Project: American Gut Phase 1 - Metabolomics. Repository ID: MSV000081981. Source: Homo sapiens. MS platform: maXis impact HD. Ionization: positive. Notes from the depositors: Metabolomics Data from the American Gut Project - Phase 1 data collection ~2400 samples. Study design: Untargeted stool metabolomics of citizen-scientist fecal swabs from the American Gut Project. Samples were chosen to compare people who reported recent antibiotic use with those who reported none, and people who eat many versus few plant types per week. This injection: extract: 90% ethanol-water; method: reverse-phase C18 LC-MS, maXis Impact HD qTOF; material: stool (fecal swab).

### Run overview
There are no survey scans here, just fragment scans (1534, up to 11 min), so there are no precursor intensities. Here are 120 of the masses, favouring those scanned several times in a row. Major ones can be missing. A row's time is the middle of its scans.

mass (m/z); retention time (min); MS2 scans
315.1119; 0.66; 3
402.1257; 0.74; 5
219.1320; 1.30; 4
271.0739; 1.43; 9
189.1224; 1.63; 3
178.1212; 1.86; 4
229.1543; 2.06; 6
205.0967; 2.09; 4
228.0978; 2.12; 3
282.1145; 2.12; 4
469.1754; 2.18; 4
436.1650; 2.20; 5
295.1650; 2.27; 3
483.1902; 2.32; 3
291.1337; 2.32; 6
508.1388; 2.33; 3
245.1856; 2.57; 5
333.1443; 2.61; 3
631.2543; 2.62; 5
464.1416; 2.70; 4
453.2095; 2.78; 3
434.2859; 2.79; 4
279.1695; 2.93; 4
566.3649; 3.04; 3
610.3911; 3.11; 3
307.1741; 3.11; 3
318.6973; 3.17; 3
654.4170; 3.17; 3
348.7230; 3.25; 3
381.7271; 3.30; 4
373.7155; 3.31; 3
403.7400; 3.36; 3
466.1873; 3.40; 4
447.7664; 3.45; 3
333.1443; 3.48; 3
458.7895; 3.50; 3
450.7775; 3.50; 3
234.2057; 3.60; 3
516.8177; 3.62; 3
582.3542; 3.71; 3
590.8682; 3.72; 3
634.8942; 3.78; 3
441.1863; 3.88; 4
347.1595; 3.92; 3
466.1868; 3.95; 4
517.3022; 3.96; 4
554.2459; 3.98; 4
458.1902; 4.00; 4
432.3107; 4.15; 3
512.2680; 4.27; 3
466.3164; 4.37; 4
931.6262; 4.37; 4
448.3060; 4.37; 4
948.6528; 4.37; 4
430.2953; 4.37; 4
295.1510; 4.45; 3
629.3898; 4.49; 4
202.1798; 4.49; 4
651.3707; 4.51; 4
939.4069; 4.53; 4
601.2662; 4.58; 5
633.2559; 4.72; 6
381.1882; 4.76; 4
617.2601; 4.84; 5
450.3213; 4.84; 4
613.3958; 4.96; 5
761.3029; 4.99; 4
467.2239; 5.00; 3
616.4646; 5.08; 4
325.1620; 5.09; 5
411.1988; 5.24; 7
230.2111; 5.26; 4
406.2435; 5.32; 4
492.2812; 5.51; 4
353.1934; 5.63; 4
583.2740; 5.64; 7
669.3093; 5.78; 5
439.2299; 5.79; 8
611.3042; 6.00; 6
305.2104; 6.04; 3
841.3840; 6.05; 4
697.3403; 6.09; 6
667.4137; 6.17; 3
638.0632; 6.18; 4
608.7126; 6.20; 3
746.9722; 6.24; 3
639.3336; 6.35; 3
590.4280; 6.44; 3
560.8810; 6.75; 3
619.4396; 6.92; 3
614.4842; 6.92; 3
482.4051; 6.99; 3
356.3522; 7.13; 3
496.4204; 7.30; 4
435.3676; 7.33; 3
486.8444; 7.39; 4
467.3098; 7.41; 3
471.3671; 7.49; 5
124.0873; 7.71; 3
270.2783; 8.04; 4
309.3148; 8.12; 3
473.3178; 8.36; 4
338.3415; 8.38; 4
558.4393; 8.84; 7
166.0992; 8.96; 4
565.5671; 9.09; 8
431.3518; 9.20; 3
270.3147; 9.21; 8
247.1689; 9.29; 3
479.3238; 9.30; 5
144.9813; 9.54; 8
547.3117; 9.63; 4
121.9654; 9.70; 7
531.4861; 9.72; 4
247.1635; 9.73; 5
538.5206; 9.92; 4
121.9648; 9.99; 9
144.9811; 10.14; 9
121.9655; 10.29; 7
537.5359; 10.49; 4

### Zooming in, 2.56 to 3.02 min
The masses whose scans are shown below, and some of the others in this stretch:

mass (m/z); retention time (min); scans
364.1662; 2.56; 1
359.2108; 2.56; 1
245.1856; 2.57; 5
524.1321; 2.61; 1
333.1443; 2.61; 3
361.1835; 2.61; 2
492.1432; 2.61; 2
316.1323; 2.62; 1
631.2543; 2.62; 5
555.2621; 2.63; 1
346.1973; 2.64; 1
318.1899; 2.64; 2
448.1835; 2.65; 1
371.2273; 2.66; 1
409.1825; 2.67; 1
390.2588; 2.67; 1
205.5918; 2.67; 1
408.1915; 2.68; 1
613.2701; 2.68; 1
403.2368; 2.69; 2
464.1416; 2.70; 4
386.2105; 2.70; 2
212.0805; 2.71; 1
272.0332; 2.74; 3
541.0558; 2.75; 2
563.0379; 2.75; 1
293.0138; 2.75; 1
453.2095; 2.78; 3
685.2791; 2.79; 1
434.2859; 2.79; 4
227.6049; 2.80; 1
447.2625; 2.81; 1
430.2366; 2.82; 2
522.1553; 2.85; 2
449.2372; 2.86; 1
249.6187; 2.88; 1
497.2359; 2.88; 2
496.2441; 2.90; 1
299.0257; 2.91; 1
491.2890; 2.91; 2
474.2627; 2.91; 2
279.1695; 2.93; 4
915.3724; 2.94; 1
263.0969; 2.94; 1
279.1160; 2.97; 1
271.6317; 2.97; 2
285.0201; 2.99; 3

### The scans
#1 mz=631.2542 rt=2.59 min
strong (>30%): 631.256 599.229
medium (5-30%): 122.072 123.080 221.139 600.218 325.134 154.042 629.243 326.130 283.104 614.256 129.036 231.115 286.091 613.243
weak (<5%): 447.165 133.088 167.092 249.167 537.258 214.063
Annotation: Precursor loses H2O to 613.243, CH4O to 599.229.

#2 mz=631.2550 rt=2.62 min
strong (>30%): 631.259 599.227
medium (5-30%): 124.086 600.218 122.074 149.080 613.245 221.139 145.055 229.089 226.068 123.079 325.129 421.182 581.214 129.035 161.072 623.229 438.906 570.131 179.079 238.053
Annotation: Precursor loses H2O to 613.245, CH4O to 599.227. Low-mass fragments fit 124.086 C6H10N3+. Ranked ion formulas (unconfirmed): C31H37F2N4O8+, score 0.08.

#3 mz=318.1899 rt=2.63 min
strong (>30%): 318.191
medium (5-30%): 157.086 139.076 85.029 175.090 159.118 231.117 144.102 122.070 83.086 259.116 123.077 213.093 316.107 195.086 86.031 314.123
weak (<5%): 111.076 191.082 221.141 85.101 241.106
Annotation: acylcarnitine; CAR 8:1;O2; C15H27NO6; [M+H]+.
Assigned peaks: 83.086 C6H11+; 85.101 C6H13+; 139.076 C8H11O2+; 144.102 C7H14NO2+; 157.086 C8H13O3+; 159.118 C12H15+; 195.086 C7H15O6+; 221.141 C13H19NO2+•; 241.106 C12H17O5+; 259.116 C12H19O6+; 318.191 C15H28NO6+ (precursor)

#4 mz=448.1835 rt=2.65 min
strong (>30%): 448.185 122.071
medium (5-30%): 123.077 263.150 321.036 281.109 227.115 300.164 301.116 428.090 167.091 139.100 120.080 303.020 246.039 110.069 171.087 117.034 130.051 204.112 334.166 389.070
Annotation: Low-mass fragments fit 122.071 C6H8N3+, 120.080 C8H10N+.

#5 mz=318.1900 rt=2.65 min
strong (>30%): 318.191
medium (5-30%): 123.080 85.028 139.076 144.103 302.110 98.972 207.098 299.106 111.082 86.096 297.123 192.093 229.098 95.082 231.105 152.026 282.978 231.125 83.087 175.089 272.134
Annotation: CAR 8:1;O2, C15H27NO6, [M+H]+; acylcarnitine by its class-specific fragments.
Assigned peaks: 85.028 C4H5O2+; 86.096 C5H12N+; 123.080 C8H11O+; 139.076 C8H11O2+; 231.125 C14H17NO2+•; 318.191 C15H28NO6+ (precursor)

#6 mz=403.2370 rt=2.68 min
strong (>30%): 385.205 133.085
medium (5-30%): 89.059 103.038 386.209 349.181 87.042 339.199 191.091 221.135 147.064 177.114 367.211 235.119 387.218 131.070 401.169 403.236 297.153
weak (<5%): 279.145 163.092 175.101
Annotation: Probably not a sample metabolite as such: magnesium adduct ion, MgC14H36N4O6Na+.

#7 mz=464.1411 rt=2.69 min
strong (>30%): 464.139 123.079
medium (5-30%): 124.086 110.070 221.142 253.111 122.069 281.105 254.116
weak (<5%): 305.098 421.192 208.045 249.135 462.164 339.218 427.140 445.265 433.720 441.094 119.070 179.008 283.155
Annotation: Low-mass fragments fit 119.070 C5H11O3+, 110.070 C5H8N3+.

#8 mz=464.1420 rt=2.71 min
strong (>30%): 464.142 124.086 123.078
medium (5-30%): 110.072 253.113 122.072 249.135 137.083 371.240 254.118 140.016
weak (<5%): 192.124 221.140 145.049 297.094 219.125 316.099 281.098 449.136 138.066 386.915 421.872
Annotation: Low-mass fragments fit 124.086 C6H10N3+. Ranked ion formulas (unconfirmed): C20H26N5O4S2+, score 0.09.

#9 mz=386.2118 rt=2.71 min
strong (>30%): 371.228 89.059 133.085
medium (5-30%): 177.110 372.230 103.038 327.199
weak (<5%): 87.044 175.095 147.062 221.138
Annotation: Probably not a sample metabolite as such: magnesium adduct ion, MgC13H34N2O9+.

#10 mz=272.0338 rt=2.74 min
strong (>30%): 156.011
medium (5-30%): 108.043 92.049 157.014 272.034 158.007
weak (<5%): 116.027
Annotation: [M+H]+ of C9H10N4O2S2; best candidate, uncertain: sulfamethizole, Cc1nnc(NS(=O)(=O)c2ccc(N)cc2)s1. The selected precursor is its M+1 isotope peak.

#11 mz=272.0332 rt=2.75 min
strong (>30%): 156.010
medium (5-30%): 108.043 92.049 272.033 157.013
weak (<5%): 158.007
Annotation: [M+H]+ of C9H10N4O2S2; best candidate, uncertain: sulfamethizole, Cc1nnc(NS(=O)(=O)c2ccc(N)cc2)s1. The selected precursor is its M+1 isotope peak.

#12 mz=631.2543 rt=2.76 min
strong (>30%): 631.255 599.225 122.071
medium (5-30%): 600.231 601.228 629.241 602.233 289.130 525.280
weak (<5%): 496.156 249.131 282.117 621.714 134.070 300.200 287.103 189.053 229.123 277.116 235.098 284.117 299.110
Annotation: Precursor loses CH4O to 599.225. Low-mass fragments fit 122.071 C6H8N3+. Ranked ion formulas (unconfirmed): C29H39N6O8S+, score 0.09.

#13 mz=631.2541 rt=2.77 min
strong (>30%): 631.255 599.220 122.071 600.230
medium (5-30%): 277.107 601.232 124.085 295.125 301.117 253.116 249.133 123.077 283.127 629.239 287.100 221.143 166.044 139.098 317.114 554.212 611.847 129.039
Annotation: Low-mass fragments fit 122.071 C6H8N3+.

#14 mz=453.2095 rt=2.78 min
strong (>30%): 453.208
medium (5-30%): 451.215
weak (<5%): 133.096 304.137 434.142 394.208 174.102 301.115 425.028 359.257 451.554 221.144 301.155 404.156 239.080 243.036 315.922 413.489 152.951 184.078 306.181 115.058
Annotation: Best ion formula, uncertain: C24H31F2O6+. A better scan would help confirm this.

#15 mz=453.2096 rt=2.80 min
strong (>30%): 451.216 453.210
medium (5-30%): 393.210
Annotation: Best ion formula, uncertain: C18H38KO10+. This ion alone may not settle the call. Some main peaks are unassigned, so the spectrum may be mixed.

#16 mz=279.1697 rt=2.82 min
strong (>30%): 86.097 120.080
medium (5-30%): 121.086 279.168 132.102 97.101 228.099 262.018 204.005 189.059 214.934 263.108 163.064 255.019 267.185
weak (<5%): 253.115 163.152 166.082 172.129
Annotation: [M+H]+ of C15H22N2O3; a weak lead is H-Phe-Leu-OH, CC(C)CC(NC(=O)C(N)Cc1ccccc1)C(=O)O or something close to it. Class: Carboxylic acids and derivatives.
Assigned peaks: 86.097 C5H12N+; 97.101 C7H13+; 120.080 C8H10N+; 121.086 C5H13O3+; 132.102 C6H14NO2+; 279.168 C15H23N2O3+ (precursor)

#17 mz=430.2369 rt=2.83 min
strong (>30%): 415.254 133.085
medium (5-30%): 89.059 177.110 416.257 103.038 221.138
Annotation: Low-mass fragments fit 103.038 C4H7O3+, 89.059 C4H9O2+.

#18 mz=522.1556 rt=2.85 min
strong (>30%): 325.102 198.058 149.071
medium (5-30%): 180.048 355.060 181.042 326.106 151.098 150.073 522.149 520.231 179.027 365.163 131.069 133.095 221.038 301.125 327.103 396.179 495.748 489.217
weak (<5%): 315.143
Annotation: Best ion formula, uncertain: C23H28N3O9S+.
Assigned peaks: 149.071 C8H9N2O+; 151.098 C9H13NO+•; 179.027 C8H7N2OS+; 180.048 C9H10NOS+; 181.042 C8H9N2OS+; 198.058 C9H12NO2S+; 315.143 C15H23O7+; 522.149 C23H28N3O9S+ (precursor)

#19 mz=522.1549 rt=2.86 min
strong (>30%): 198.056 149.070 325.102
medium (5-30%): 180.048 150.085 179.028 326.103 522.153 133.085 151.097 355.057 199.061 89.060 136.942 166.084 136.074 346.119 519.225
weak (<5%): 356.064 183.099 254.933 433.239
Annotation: Best ion formula, uncertain: C23H28N3O9S+.
Assigned peaks: 89.060 C4H9O2+; 133.085 C6H13O3+; 149.070 C8H9N2O+; 180.048 C9H10NOS+; 325.102 C14H17N2O7+; 346.119 C20H16N3O3+; 522.153 C23H28N3O9S+ (precursor)

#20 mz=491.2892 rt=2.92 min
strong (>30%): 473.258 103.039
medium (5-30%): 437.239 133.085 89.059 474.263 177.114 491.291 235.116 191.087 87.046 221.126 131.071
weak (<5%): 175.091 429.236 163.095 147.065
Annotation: Best ion formula, uncertain: C28H44O5P+. This spectrum alone may not be enough to confirm it.

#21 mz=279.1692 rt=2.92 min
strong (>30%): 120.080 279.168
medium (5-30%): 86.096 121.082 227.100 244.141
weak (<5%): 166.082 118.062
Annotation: Likely formula C15H22N2O3 ([M+H]+, ion C15H23N2O3+). Class: Carboxylic acids and derivatives. A better scan would help confirm this.
Ranked candidates for C15H22N2O3 [M+H]+: 0.22 H-Leu-Phe-OH, CC(C)CC(N)C(=O)NC(Cc1ccccc1)C(=O)O; 0.03 H-Ile-Phe, CCC(C)C(N)C(=O)NC(Cc1ccccc1)C(=O)O; 0.75 none of these
Assigned peaks: 86.096 C5H12N+; 120.080 C8H10N+; 279.168 C15H23N2O3+ (precursor)

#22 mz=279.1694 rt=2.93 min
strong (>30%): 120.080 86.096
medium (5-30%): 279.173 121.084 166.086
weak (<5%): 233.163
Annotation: Likely formula C15H22N2O3 ([M+H]+, ion C15H23N2O3+). Class: Carboxylic acids and derivatives. A better scan would help confirm this.
Ranked candidates for C15H22N2O3 [M+H]+: 0.22 H-Leu-Phe-OH, CC(C)CC(N)C(=O)NC(Cc1ccccc1)C(=O)O; 0.03 H-Ile-Phe, CCC(C)C(N)C(=O)NC(Cc1ccccc1)C(=O)O; 0.75 none of these
Assigned peaks: 86.096 C5H12N+; 120.080 C8H10N+; 166.086 C9H12NO2+; 233.163 C14H21N2O+; 279.173 C15H23N2O3+ (precursor)

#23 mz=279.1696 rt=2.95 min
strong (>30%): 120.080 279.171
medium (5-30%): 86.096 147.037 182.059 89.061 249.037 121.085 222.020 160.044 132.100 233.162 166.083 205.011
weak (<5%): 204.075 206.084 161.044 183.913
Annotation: Likely formula C15H22N2O3 ([M+H]+, ion C15H23N2O3+). Class: Carboxylic acids and derivatives.
Assigned peaks: 86.096 C5H12N+; 120.080 C8H10N+; 279.171 C15H23N2O3+ (precursor)

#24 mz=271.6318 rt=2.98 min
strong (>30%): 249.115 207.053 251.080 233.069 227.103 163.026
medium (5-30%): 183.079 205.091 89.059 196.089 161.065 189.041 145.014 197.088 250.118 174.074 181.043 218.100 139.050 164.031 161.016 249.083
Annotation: Unassigned.

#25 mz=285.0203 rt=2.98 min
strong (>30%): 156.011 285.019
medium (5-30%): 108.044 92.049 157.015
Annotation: Best structure, with high confidence: Sulfachloropyridazine, Nc1ccc(S(=O)(=O)Nc2ccc(Cl)nn2)cc1 (C10H9ClN4O2S, [M+H]+). Class: Benzene and substituted derivatives.
Ranked candidates for C10H9ClN4O2S [M+H]+: 0.90 Sulfachloropyridazine, Nc1ccc(S(=O)(=O)Nc2ccc(Cl)nn2)cc1; 0.04 Sulfaclozine, Nc1ccc(S(=O)(=O)Nc2cncc(Cl)n2)cc1; 0.06 none of these
Assigned peaks: 92.049 C6H6N+; 108.044 C6H6NO+; 156.011 C6H6NO2S+; 285.019 C10H10ClN4O2S+ (precursor)

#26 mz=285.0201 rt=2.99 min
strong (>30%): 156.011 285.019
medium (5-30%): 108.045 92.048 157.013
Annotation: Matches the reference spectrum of Sulfachloropyridazine. Formula C10H9ClN4O2S, ion [M+H]+, structure Nc1ccc(S(=O)(=O)Nc2ccc(Cl)nn2)cc1. Ambiguous: Sulfaclozine (Nc1ccc(S(=O)(=O)Nc2cncc(Cl)n2)cc1) fits too.
Assigned peaks: 108.045 C6H6NO+; 156.011 C6H6NO2S+; 285.019 C10H10ClN4O2S+ (precursor)

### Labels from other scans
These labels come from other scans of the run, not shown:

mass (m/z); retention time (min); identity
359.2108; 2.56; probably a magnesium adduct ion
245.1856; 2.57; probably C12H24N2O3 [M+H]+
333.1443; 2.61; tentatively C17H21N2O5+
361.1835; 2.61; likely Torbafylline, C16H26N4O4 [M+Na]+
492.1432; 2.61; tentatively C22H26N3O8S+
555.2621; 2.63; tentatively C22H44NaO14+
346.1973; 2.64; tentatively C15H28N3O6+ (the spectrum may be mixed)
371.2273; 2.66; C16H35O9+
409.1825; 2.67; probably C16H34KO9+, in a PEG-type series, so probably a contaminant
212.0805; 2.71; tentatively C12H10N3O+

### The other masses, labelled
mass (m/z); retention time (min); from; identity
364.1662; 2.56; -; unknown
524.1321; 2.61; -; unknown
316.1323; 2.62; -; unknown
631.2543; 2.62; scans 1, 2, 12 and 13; unknown
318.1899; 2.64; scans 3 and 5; CAR 8:1;O2, C15H27NO6 [M+H]+
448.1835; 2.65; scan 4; unknown
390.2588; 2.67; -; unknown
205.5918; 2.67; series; likely an ethoxylated polymer, one of a series 44.026 Da apart in neutral mass
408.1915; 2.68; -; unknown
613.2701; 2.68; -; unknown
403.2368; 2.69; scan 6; probably a magnesium adduct ion
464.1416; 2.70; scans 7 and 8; unknown
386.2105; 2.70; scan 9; probably a magnesium adduct ion
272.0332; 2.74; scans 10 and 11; perhaps an isotope peak of C9H11N4O2S2+
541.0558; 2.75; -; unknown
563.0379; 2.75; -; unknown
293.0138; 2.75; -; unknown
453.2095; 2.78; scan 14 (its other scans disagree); tentatively C24H31F2O6+, in a PEG-type series, so probably a contaminant
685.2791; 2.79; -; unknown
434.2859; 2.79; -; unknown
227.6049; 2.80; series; likely an ethoxylated polymer, one of a series 44.026 Da apart in neutral mass
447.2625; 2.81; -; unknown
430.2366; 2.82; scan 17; unknown
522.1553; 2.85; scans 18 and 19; tentatively C23H28N3O9S+
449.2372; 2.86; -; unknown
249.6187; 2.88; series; likely an ethoxylated polymer, one of a series 44.026 Da apart in neutral mass
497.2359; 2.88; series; likely an ethoxylated polymer, one of a series 44.026 Da apart in neutral mass
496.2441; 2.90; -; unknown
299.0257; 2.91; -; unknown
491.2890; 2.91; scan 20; tentatively C28H44O5P+
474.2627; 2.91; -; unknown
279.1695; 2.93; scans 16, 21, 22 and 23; tentatively H-Phe-Leu-OH or an isomer, C15H22N2O3 [M+H]+
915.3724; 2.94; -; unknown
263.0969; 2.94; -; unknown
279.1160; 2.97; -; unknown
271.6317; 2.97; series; likely an ethoxylated polymer, one of a series 44.026 Da apart in neutral mass
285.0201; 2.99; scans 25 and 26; Sulfachloropyridazine, C10H9ClN4O2S [M+H]+, often an added standard